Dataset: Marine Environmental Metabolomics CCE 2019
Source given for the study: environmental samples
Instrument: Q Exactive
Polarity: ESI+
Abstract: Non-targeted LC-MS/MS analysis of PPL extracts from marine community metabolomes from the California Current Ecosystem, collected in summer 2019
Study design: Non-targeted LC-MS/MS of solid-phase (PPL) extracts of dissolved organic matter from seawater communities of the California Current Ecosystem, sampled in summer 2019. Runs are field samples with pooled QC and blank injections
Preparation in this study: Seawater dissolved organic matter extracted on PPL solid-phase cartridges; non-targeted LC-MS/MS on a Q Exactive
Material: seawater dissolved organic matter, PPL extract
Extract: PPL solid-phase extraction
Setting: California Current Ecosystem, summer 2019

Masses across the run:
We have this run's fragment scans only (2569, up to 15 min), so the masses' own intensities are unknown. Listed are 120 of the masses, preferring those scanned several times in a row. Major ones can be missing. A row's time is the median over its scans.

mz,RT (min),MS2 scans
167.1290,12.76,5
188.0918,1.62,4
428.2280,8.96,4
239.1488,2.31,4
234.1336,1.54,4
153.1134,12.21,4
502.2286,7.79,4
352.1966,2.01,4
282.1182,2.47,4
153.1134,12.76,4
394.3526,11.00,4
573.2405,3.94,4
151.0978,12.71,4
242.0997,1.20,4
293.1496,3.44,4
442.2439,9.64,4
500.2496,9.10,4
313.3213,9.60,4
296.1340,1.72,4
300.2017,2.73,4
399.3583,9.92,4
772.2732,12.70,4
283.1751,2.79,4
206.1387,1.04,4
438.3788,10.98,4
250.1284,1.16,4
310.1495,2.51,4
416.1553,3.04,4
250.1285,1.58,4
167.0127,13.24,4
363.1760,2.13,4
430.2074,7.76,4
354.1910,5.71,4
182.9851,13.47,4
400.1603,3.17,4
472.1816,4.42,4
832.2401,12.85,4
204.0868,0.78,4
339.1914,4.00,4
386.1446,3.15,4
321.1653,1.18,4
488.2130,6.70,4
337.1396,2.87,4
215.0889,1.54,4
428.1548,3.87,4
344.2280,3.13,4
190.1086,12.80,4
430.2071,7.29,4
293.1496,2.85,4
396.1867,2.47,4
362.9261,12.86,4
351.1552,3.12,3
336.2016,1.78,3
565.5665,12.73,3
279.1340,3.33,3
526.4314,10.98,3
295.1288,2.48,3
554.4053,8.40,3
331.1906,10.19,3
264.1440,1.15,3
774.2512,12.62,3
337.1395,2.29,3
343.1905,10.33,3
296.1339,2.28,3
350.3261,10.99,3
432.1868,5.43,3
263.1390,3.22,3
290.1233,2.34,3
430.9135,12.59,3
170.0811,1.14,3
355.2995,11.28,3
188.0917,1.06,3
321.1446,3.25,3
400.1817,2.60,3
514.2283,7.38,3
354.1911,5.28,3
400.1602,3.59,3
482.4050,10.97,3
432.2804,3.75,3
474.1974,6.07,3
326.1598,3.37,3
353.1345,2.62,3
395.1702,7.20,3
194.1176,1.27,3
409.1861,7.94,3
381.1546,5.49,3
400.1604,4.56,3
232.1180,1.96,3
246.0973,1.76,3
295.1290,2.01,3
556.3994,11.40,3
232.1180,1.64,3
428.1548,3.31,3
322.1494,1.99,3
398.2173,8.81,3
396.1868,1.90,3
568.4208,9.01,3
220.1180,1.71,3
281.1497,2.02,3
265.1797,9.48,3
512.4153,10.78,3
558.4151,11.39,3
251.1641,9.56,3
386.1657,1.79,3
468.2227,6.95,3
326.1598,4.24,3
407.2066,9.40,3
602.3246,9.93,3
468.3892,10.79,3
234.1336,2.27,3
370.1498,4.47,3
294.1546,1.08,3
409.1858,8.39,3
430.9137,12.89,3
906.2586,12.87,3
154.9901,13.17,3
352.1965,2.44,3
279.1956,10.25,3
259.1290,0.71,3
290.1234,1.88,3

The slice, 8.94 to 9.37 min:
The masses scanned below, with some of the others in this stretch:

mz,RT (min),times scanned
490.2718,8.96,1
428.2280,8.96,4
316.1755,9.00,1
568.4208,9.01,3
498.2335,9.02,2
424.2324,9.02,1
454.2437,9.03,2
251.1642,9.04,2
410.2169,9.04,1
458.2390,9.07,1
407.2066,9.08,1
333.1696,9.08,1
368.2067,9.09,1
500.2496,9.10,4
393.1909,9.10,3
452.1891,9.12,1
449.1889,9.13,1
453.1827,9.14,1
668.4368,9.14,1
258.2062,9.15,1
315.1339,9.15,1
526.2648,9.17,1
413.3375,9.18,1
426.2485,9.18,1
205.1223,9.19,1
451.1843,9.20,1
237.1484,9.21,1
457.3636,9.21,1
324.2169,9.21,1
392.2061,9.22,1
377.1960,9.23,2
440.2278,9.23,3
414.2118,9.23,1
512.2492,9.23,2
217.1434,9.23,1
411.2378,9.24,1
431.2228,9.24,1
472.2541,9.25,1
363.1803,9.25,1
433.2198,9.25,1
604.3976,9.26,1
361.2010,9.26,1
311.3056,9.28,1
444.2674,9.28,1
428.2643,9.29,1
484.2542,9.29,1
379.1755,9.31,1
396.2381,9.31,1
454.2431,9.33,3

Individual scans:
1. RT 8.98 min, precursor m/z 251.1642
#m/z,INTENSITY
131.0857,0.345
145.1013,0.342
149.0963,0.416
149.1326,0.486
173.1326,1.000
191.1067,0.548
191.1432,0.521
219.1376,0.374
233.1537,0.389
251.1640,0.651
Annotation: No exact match. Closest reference: artemisinin, CC1CCC2C(C)C(=O)OC3OC4(C)CCC1C32OO4 ([M+H-H2O]+ 265.1434), shifted by -13.9793 (+H2 -O). That gives C15H23O3+. Treat the relationship as a lead only.
Assigned peaks: m/z 131.0857 C10H11+; m/z 145.1013 C11H13+; m/z 149.0963 C10H13O+; m/z 149.1326 C11H17+; m/z 173.1326 C13H17+ (C2H6O3 lost); m/z 191.1067 C12H15O2+ (C3H8O lost); m/z 191.1432 C13H19O+ (C2H4O2 lost); m/z 233.1537 C15H21O2+ (H2O lost); m/z 251.1640 C15H23O3+ precursor

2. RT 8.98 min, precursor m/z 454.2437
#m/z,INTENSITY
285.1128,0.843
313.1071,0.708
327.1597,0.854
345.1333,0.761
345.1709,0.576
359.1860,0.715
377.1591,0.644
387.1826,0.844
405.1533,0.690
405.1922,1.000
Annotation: Likely formula C23H32O8 ([M+NH4]+, ion C23H36NO8+).
Assigned peaks: m/z 327.1597 C20H23O4+; m/z 345.1709 C20H25O5+; m/z 359.1860 C21H27O5+; m/z 377.1591 C20H25O7+; m/z 387.1826 C22H27O6+; m/z 405.1922 C22H29O7+

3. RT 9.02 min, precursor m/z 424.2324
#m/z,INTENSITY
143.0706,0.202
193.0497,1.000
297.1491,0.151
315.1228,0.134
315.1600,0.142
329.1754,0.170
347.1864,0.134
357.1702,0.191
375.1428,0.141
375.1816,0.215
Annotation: Likely formula C22H30O7 ([M+NH4]+, ion C22H34NO7+).
Assigned peaks: m/z 143.0706 C7H11O3+; m/z 193.0497 C10H9O4+; m/z 297.1491 C19H21O3+; m/z 315.1600 C19H23O4+; m/z 329.1754 C20H25O4+; m/z 347.1864 C20H27O5+ (C2H7NO2 lost); m/z 357.1702 C21H25O5+; m/z 375.1816 C21H27O6+

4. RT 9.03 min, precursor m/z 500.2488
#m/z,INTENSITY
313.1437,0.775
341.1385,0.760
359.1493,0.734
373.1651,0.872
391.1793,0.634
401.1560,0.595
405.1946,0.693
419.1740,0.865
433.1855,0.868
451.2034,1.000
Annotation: Best ion formula, uncertain: C24H38NO10+. Another ion of the same compound would help confirm this.

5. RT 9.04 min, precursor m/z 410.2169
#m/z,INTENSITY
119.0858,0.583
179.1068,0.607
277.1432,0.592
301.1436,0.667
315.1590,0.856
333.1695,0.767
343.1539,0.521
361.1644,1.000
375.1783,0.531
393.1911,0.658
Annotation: Likely formula C21H28O7 ([M+NH4]+, ion C21H32NO7+). This scan alone may not settle the call.
Assigned peaks: m/z 119.0858 C9H11+; m/z 179.1068 C11H15O2+; m/z 277.1432 C16H21O4+; m/z 301.1436 C18H21O4+; m/z 315.1590 C19H23O4+; m/z 333.1695 C19H25O5+ (C2H7NO2 lost); m/z 343.1539 C20H23O5+; m/z 361.1644 C20H25O6+; m/z 393.1911 C21H29O7+ (NH3 lost)

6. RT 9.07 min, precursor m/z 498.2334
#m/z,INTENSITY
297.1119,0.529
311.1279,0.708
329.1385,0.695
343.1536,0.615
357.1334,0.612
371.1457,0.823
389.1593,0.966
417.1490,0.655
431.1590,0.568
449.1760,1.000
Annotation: Best ion formula, uncertain: C24H36NO10+.

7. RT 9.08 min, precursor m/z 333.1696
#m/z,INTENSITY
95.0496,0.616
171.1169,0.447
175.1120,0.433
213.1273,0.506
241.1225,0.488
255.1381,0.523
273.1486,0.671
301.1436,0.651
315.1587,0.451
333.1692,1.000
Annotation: The ion is C19H25O5+.
Assigned peaks: m/z 95.0496 C6H7O+; m/z 171.1169 C13H15+; m/z 175.1120 C12H15O+; m/z 213.1273 C15H17O+; m/z 241.1225 C16H17O2+ (C3H8O3 lost); m/z 255.1381 C17H19O2+ (C2H6O3 lost); m/z 273.1486 C17H21O3+ (C2H4O2 lost); m/z 301.1436 C18H21O4+ (CH4O lost); m/z 333.1692 C19H25O5+ precursor

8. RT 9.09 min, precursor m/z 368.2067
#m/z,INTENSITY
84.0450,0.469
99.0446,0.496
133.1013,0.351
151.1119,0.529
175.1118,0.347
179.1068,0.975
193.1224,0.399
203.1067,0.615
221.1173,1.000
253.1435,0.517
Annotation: The ion is C19H30NO6+.
Assigned peaks: m/z 99.0446 C5H7O2+; m/z 133.1013 C10H13+; m/z 151.1119 C10H15O+; m/z 175.1118 C12H15O+; m/z 179.1068 C11H15O2+; m/z 193.1224 C12H17O2+; m/z 203.1067 C13H15O2+; m/z 221.1173 C13H17O3+; m/z 253.1435 C14H21O4+

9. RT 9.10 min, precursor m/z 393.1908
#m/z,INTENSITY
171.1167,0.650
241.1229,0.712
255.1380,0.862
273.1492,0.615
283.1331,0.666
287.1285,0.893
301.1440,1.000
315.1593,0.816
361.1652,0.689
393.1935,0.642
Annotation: Elutes with scan 5, and together they fit one molecule, C21H28O7, as [M+NH4]+ there and [M+H]+ here. So this ion is probably C21H29O7+.
Assigned peaks: m/z 171.1167 C13H15+; m/z 241.1229 C16H17O2+; m/z 255.1380 C17H19O2+; m/z 273.1492 C17H21O3+; m/z 283.1331 C18H19O3+; m/z 287.1285 C17H19O4+; m/z 301.1440 C18H21O4+ (C3H8O3 lost); m/z 315.1593 C19H23O4+ (C2H6O3 lost); m/z 361.1652 C20H25O6+ (CH4O lost); m/z 393.1935 C21H29O7+ precursor

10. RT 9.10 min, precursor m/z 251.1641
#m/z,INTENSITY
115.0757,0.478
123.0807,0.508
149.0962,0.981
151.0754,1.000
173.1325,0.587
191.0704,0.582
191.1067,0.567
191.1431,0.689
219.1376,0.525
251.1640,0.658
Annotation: Likely formula C15H22O3 ([M+H]+, ion C15H23O3+).
Assigned peaks: m/z 115.0757 C6H11O2+; m/z 123.0807 C8H11O+; m/z 149.0962 C10H13O+; m/z 151.0754 C9H11O2+; m/z 173.1325 C13H17+ (C2H6O3 lost); m/z 191.1067 C12H15O2+ (C3H8O lost); m/z 191.1431 C13H19O+ (C2H4O2 lost); m/z 251.1640 C15H23O3+ precursor

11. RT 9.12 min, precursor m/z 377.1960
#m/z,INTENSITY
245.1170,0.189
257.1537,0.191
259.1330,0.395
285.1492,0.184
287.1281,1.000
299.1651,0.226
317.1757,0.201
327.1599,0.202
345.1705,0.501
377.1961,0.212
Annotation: The ion is C21H29O6+.
Assigned peaks: m/z 245.1170 C15H17O3+; m/z 257.1537 C17H21O2+; m/z 259.1330 C16H19O3+; m/z 285.1492 C18H21O3+ (C3H8O3 lost); m/z 287.1281 C17H19O4+ (C4H10O2 lost); m/z 299.1651 C19H23O3+ (C2H6O3 lost); m/z 317.1757 C19H25O4+ (C2H4O2 lost); m/z 327.1599 C20H23O4+; m/z 345.1705 C20H25O5+ (CH4O lost); m/z 377.1961 C21H29O6+ precursor

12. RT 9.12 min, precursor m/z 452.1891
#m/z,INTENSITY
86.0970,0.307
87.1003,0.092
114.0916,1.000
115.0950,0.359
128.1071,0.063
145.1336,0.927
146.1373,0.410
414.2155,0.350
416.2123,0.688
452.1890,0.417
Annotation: Mass differences fit HCl to 416.2123. By mass alone: 128.1071 C7H14NO+, 114.0916 C6H12NO+, 86.0970 C5H12N+. Often a marker: 86.0970 (leucine or isoleucine immonium); isomers are possible.

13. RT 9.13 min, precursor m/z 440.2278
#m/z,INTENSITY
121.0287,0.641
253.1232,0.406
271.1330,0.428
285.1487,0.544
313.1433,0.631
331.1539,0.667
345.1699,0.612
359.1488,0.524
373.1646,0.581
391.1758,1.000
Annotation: Likely formula C22H30O8 ([M+NH4]+, ion C22H34NO8+).
Assigned peaks: m/z 121.0287 C7H5O2+; m/z 313.1433 C19H21O4+; m/z 331.1539 C19H23O5+; m/z 345.1699 C20H25O5+; m/z 359.1488 C20H23O6+; m/z 373.1646 C21H25O6+; m/z 391.1758 C21H27O7+

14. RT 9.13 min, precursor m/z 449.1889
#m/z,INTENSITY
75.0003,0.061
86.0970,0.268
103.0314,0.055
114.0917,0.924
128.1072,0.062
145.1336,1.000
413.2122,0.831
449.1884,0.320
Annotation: Mass differences fit HCl to 413.2122. By mass alone: 128.1072 C7H14NO+, 114.0917 C6H12NO+, 86.0970 C5H12N+. Often a marker: 86.0970 (leucine or isoleucine immonium); isomers are possible.

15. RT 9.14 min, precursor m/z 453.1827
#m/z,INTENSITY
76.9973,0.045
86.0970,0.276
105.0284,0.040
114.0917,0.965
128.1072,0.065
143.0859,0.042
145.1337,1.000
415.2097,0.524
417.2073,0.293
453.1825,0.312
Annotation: Mass differences fit HCl to 417.2073. By mass alone: 128.1072 C7H14NO+, 114.0917 C6H12NO+, 86.0970 C5H12N+. Often a marker: 86.0970 (leucine or isoleucine immonium); isomers are possible.

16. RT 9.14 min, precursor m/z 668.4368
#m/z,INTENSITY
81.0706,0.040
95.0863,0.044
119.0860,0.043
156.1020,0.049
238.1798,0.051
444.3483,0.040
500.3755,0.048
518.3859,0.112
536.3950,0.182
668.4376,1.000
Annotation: Best ion formula, uncertain: C36H62NO10+.
Assigned peaks: m/z 81.0706 C6H9+; m/z 95.0863 C7H11+; m/z 119.0860 C9H11+; m/z 156.1020 C8H14NO2+; m/z 444.3483 C28H46NO3+; m/z 500.3755 C31H50NO4+; m/z 518.3859 C31H52NO5+; m/z 536.3950 C31H54NO6+; m/z 668.4376 C36H62NO10+ precursor

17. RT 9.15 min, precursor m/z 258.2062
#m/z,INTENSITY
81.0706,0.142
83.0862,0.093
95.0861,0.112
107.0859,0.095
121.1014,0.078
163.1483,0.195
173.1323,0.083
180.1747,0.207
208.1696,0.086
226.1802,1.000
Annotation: The ion is C14H28NO3+. Likely class: Fatty Acyls.
Assigned peaks: m/z 81.0706 C6H9+; m/z 83.0862 C6H11+; m/z 95.0861 C7H11+; m/z 107.0859 C8H11+; m/z 121.1014 C9H13+; m/z 163.1483 C12H19+; m/z 173.1323 C13H17+; m/z 180.1747 C12H22N+ (C2H6O3 lost); m/z 208.1696 C13H22NO+; m/z 226.1802 C13H24NO2+ (CH4O lost)

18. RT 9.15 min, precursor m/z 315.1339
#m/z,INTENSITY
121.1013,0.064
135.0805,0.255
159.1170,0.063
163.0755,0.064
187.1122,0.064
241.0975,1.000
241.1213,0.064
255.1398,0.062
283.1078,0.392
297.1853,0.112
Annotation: Likely formula C17H18N2O4 ([M+H]+, ion C17H19N2O4+).
Assigned peaks: m/z 121.1013 C9H13+; m/z 135.0805 C9H11O+; m/z 159.1170 C12H15+; m/z 163.0755 C10H11O2+; m/z 187.1122 C13H15O+; m/z 241.0975 C14H13N2O2+ (C3H6O2 lost); m/z 283.1078 C16H15N2O3+ (CH4O lost)

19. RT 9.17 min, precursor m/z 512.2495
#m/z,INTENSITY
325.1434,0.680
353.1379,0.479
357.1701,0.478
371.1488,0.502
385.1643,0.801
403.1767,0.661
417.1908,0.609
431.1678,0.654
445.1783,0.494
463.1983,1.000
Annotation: Likely formula C25H34O10 ([M+NH4]+, ion C25H38NO10+).
Assigned peaks: m/z 385.1643 C22H25O6+; m/z 403.1767 C22H27O7+; m/z 417.1908 C23H29O7+; m/z 463.1983 C24H31O9+

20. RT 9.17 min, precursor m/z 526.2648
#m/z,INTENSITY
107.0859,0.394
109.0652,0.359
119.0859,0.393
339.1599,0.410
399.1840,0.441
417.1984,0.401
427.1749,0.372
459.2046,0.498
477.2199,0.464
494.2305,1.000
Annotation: Best ion formula, uncertain: C26H40NO10+.
Assigned peaks: m/z 107.0859 C8H11+; m/z 109.0652 C7H9O+; m/z 119.0859 C9H11+; m/z 427.1749 C24H27O7+; m/z 459.2046 C25H31O8+

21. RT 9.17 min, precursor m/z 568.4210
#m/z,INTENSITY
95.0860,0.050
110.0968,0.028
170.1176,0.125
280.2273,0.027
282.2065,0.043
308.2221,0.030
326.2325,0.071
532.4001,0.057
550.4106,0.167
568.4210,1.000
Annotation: The ion is C32H58NO7+.
Assigned peaks: m/z 95.0860 C7H11+; m/z 110.0968 C7H12N+; m/z 170.1176 C9H16NO2+; m/z 280.2273 C17H30NO2+; m/z 282.2065 C16H28NO3+; m/z 308.2221 C18H30NO3+; m/z 326.2325 C18H32NO4+; m/z 532.4001 C32H54NO5+ (2 H2O lost); m/z 550.4106 C32H56NO6+ (H2O lost); m/z 568.4210 C32H58NO7+ precursor

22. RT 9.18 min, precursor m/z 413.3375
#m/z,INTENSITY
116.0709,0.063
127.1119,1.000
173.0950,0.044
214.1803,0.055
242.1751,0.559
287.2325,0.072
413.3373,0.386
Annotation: Tentative formulas, best first: C23H45N2O4+ 0.65. The first would be C23H44N2O4 as [M+H]+. Assuming C23H45N2O4+: assigned ions: 242.1751 C13H24NO3+, 214.1803 C12H24NO2+, 127.1119 C8H15O+, 116.0709 C5H10NO2+.

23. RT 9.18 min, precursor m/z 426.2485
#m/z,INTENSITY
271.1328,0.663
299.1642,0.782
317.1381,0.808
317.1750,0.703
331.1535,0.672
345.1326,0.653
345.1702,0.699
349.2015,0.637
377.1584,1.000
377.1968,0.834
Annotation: Likely formula C22H32O7 ([M+NH4]+, ion C22H36NO7+).

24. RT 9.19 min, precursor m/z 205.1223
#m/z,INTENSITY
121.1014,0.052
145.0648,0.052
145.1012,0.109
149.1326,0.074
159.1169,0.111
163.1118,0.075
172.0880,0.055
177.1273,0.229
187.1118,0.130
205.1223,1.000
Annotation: The ion is C13H17O2+.
Assigned peaks: m/z 121.1014 C9H13+ (C4H4O2 lost); m/z 145.0648 C10H9O+ (C3H8O lost); m/z 145.1012 C11H13+ (C2H4O2 lost); m/z 149.1326 C11H17+ (C2O2 lost); m/z 159.1169 C12H15+ (CH2O2 lost); m/z 163.1118 C11H15O+ (C2H2O lost); m/z 172.0880 C12H12O+•; m/z 177.1273 C12H17O+ (CO lost); m/z 187.1118 C13H15O+ (H2O lost); m/z 205.1223 C13H17O2+ precursor

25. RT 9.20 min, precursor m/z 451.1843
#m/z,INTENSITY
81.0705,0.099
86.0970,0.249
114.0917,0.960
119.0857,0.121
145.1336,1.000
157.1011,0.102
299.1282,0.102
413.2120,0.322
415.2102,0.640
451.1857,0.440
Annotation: Mass differences fit HCl to 415.2102. By mass alone: 157.1011 C12H13+, 119.0857 C9H11+, 114.0917 C6H12NO+, 86.0970 C5H12N+, 81.0705 C6H9+. Often a marker: 86.0970 (leucine or isoleucine immonium); isomers are possible.

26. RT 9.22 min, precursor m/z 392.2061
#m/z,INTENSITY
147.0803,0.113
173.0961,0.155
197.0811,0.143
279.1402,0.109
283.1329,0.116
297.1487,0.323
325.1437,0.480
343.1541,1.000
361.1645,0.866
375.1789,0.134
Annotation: Likely formula C21H26O6 ([M+NH4]+, ion C21H30NO6+).
Assigned peaks: m/z 147.0803 C10H11O+; m/z 173.0961 C12H13O+; m/z 197.0811 C10H13O4+; m/z 283.1329 C18H19O3+; m/z 297.1487 C19H21O3+; m/z 325.1437 C20H21O4+; m/z 343.1541 C20H23O5+; m/z 361.1645 C20H25O6+ (CH5N lost)

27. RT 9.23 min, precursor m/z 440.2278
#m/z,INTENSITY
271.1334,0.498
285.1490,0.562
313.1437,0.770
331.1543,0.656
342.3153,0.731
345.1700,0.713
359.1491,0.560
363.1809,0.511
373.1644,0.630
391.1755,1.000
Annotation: Likely formula C22H30O8 ([M+NH4]+, ion C22H34NO8+).
Assigned peaks: m/z 313.1437 C19H21O4+; m/z 331.1543 C19H23O5+; m/z 345.1700 C20H25O5+; m/z 359.1491 C20H23O6+; m/z 363.1809 C20H27O6+ (C2H7NO2 lost); m/z 373.1644 C21H25O6+; m/z 391.1755 C21H27O7+

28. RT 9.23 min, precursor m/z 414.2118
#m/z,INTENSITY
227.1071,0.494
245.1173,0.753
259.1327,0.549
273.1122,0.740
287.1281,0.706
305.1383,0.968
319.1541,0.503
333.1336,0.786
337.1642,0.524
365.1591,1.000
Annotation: Likely formula C20H28O8 ([M+NH4]+, ion C20H32NO8+).
Assigned peaks: m/z 227.1071 C15H15O2+; m/z 287.1281 C17H19O4+; m/z 305.1383 C17H21O5+; m/z 319.1541 C18H23O5+; m/z 333.1336 C18H21O6+; m/z 337.1642 C18H25O6+ (C2H7NO2 lost); m/z 365.1591 C19H25O7+

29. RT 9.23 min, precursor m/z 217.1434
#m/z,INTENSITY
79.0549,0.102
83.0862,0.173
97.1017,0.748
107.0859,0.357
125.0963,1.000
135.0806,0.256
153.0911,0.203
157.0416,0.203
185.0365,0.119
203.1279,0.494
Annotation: [M+H]+ of C11H20O4, probably Dimethyl azelate, COC(=O)CCCCCCCC(=O)OC. Likely class: Fatty Acyls.
Assigned peaks: m/z 79.0549 C6H7+; m/z 83.0862 C6H11+; m/z 97.1017 C7H13+; m/z 107.0859 C8H11+; m/z 125.0963 C8H13O+ (C3H8O3 lost); m/z 135.0806 C9H11O+; m/z 153.0911 C9H13O2+; m/z 203.1279 C10H19O4+ (CH2 lost)
Structure candidates for C11H20O4 [M+H]+, most likely first: Dimethyl azelate, COC(=O)CCCCCCCC(=O)OC, p=71%; 10-Methoxy-10-oxodecanoic acid, COC(=O)CCCCCCCCC(=O)O, p=4%; not listed, p=25%

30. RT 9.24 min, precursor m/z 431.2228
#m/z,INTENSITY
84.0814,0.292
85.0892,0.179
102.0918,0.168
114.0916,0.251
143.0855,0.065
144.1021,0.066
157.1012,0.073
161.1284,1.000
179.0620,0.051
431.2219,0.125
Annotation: Best ion formula, uncertain: C17H31N6O7+. This spectrum alone may not be enough to confirm it.
Assigned peaks: m/z 84.0814 C5H10N+; m/z 102.0918 C5H12NO+; m/z 114.0916 C6H12NO+; m/z 143.0855 C11H11+; m/z 144.1021 C7H14NO2+; m/z 157.1012 C12H13+; m/z 161.1284 C7H17N2O2+; m/z 431.2219 C17H31N6O7+ precursor

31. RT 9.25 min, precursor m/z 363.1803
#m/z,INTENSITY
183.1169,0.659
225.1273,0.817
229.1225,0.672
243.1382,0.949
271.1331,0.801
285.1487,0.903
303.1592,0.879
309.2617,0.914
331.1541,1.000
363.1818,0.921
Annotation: Likely formula C20H26O6 ([M+H]+, ion C20H27O6+).
Assigned peaks: m/z 183.1169 C14H15+; m/z 225.1273 C16H17O+; m/z 229.1225 C15H17O2+; m/z 243.1382 C16H19O2+; m/z 271.1331 C17H19O3+ (C3H8O3 lost); m/z 285.1487 C18H21O3+ (C2H6O3 lost); m/z 303.1592 C18H23O4+ (C2H4O2 lost); m/z 331.1541 C19H23O5+ (CH4O lost); m/z 363.1818 C20H27O6+ precursor

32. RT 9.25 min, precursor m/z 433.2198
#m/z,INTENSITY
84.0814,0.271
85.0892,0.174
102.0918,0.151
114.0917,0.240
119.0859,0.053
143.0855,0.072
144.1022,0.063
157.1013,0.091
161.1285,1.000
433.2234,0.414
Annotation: By mass alone: 157.1013 C12H13+, 144.1022 C7H14NO2+, 143.0855 C11H11+, 119.0859 C9H11+, 114.0917 C6H12NO+, 102.0918 C5H12NO+, 84.0814 C5H10N+. Often a marker: 84.0814 (lysine or pipecolate immonium); isomers are possible.

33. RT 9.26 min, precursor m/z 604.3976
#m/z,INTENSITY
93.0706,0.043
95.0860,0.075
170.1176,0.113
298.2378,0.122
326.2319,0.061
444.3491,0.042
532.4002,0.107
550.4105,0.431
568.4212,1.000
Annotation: Mass differences fit HCl to 568.4212. By mass alone: 95.0860 C7H11+.

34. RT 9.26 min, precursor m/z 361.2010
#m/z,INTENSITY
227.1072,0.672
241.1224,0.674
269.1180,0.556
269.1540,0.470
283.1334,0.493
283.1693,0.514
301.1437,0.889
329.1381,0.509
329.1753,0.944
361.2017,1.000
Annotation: The ion is C21H29O5+.
Assigned peaks: m/z 227.1072 C15H15O2+; m/z 241.1224 C16H17O2+; m/z 269.1540 C18H21O2+ (C3H8O3 lost); m/z 283.1334 C18H19O3+; m/z 283.1693 C19H23O2+ (C2H6O3 lost); m/z 301.1437 C18H21O4+ (C3H8O lost); m/z 329.1753 C20H25O4+ (CH4O lost); m/z 361.2017 C21H29O5+ precursor

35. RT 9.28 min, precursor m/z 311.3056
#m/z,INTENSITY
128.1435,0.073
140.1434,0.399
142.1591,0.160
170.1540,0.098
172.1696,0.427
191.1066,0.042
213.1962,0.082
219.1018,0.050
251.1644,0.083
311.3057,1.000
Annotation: Tentative formulas, best first: C19H39N2O+ 0.70. The first would be C19H38N2O as [M+H]+. Assuming C19H39N2O+: assigned product ions: 213.1962 C12H25N2O+, 172.1696 C10H22NO+, 170.1540 C10H20NO+, 142.1591 C9H20N+, 140.1434 C9H18N+, 128.1435 C8H18N+.

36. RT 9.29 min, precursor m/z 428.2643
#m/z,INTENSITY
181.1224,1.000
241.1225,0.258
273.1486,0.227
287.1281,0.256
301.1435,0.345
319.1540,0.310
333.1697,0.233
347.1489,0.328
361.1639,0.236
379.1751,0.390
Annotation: Likely formula C22H34O7 ([M+NH4]+, ion C22H38NO7+). Much of the strong signal is not assigned to this ion.

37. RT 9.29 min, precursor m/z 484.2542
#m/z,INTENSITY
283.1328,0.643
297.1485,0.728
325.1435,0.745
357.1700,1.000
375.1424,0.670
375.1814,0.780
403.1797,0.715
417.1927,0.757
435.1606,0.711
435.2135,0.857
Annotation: Likely formula C24H34O9 ([M+NH4]+, ion C24H38NO9+). Much of the strong signal is not assigned to this ion.

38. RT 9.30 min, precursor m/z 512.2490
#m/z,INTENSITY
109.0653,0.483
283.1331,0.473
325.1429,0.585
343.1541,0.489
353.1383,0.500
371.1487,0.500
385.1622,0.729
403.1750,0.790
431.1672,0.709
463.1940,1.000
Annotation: Likely formula C25H34O10 ([M+NH4]+, ion C25H38NO10+).
Assigned peaks: m/z 109.0653 C7H9O+; m/z 403.1750 C22H27O7+

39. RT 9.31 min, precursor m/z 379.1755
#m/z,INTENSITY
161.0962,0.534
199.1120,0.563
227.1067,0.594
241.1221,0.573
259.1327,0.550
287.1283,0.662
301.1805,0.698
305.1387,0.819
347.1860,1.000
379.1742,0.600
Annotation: Likely formula C20H26O7 ([M+H]+, ion C20H27O7+).
Assigned peaks: m/z 161.0962 C11H13O+; m/z 199.1120 C14H15O+; m/z 227.1067 C15H15O2+; m/z 241.1221 C16H17O2+; m/z 259.1327 C16H19O3+; m/z 287.1283 C17H19O4+ (C3H8O3 lost); m/z 301.1805 C19H25O3+ (CH2O4 lost); m/z 305.1387 C17H21O5+ (C3H6O2 lost); m/z 379.1742 C20H27O7+ precursor

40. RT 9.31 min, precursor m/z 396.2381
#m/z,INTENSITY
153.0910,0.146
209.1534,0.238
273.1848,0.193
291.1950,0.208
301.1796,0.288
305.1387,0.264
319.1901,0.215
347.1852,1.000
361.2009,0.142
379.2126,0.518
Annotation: Likely formula C21H30O6 ([M+NH4]+, ion C21H34NO6+).
Assigned peaks: m/z 153.0910 C9H13O2+; m/z 209.1534 C13H21O2+; m/z 273.1848 C18H25O2+; m/z 301.1796 C19H25O3+; m/z 319.1901 C19H27O4+ (C2H7NO2 lost); m/z 347.1852 C20H27O5+; m/z 361.2009 C21H29O5+ (H2O + NH3 lost); m/z 379.2126 C21H31O6+ (NH3 lost)

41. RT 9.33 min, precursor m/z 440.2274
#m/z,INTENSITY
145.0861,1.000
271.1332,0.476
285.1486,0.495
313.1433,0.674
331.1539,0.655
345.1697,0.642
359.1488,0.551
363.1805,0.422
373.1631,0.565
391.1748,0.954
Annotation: Likely formula C22H30O8 ([M+NH4]+, ion C22H34NO8+).
Assigned peaks: m/z 145.0861 C7H13O3+; m/z 313.1433 C19H21O4+; m/z 331.1539 C19H23O5+; m/z 345.1697 C20H25O5+; m/z 359.1488 C20H23O6+; m/z 363.1805 C20H27O6+ (C2H7NO2 lost); m/z 391.1748 C21H27O7+

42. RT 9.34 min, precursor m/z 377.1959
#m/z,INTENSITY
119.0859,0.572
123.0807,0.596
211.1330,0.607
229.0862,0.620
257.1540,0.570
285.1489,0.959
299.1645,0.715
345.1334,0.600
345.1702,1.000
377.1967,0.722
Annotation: The ion is C21H29O6+.
Assigned peaks: m/z 119.0859 C9H11+; m/z 123.0807 C8H11O+; m/z 211.1330 C12H19O3+; m/z 229.0862 C14H13O3+; m/z 257.1540 C17H21O2+; m/z 285.1489 C18H21O3+ (C3H8O3 lost); m/z 299.1645 C19H23O3+ (C2H6O3 lost); m/z 345.1702 C20H25O5+ (CH4O lost); m/z 377.1967 C21H29O6+ precursor

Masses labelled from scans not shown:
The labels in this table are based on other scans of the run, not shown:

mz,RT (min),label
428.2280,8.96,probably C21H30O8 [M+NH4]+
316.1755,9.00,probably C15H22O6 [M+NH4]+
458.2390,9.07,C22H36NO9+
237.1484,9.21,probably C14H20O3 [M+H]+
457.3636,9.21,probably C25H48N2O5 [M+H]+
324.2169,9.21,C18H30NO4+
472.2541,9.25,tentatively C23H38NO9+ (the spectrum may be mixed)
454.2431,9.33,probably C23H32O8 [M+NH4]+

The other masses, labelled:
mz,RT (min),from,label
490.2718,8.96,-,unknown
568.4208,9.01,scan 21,C32H58NO7+
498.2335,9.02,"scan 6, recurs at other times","tentatively C24H36NO10+ (perhaps background, or a peak's tail)"
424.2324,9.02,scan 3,probably C22H30O7 [M+NH4]+
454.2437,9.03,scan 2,probably C23H32O8 [M+NH4]+
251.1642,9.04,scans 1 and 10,probably C15H22O3 [M+H]+
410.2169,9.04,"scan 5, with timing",probably [M+NH4]+ of the molecule that gives 393.1909 (C21H28O7)
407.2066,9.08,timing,probably [M+H]+ of the molecule that gives 424.2324 (C22H30O7)
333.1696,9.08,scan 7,C19H25O5+
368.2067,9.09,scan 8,C19H30NO6+
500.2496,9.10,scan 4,tentatively C24H38NO10+
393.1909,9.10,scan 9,probably C21H28O7 [M+H]+
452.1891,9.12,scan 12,unknown
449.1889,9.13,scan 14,unknown
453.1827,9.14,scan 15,unknown
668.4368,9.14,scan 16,tentatively C36H62NO10+
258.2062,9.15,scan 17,C14H28NO3+
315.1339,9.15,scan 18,probably C17H18N2O4 [M+H]+
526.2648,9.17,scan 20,tentatively C26H40NO10+
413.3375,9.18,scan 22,unknown
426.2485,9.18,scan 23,probably C22H32O7 [M+NH4]+
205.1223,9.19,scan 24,C13H17O2+
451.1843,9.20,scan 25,unknown
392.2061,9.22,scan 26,probably C21H26O6 [M+NH4]+
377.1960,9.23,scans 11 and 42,C21H29O6+
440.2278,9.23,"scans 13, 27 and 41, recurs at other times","probably C22H30O8 [M+NH4]+ (perhaps background, or a peak's tail)"
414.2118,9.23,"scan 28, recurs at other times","probably C20H28O8 [M+NH4]+ (perhaps background, or a peak's tail)"
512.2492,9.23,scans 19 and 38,probably C25H34O10 [M+NH4]+
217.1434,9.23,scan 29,"likely Dimethyl azelate, C11H20O4 [M+H]+"
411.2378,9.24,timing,probably [M+H]+ of the molecule that gives 428.2643 (C22H34O7)
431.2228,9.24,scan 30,tentatively C17H31N6O7+
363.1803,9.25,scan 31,probably C20H26O6 [M+H]+
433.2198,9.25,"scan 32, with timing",probably [M+Na]+ of the molecule that gives 428.2643 (C22H34O7)
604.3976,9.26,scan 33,unknown
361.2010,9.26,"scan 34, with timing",probably [M+H-H2O]+ of the molecule that gives 396.2381 (C21H30O6)
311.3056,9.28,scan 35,unknown
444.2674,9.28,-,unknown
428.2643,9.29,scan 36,probably C22H34O7 [M+NH4]+ (the spectrum may be mixed)
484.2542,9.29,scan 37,probably C24H34O9 [M+NH4]+ (the spectrum may be mixed)
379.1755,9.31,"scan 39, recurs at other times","probably C20H26O7 [M+H]+ (perhaps background, or a peak's tail)"
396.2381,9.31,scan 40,probably C21H30O6 [M+NH4]+

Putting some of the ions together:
- At 9.02 min, 2 masses probably come from one molecule, C22H30O7: 424.2324 [M+NH4]+ and 407.2066 [M+H]+.
- At 9.10 min, 2 masses probably come from one molecule, C21H28O7: 393.1909 [M+H]+ and 410.2169 [M+NH4]+.
- At 9.29 min, 3 masses probably come from one molecule, C22H34O7: 428.2643 [M+NH4]+, 411.2378 [M+H]+ and 433.2198 [M+Na]+.
- At 9.31 min, 2 masses probably come from one molecule, C21H30O6: 396.2381 [M+NH4]+ and 361.2010 [M+H-H2O]+.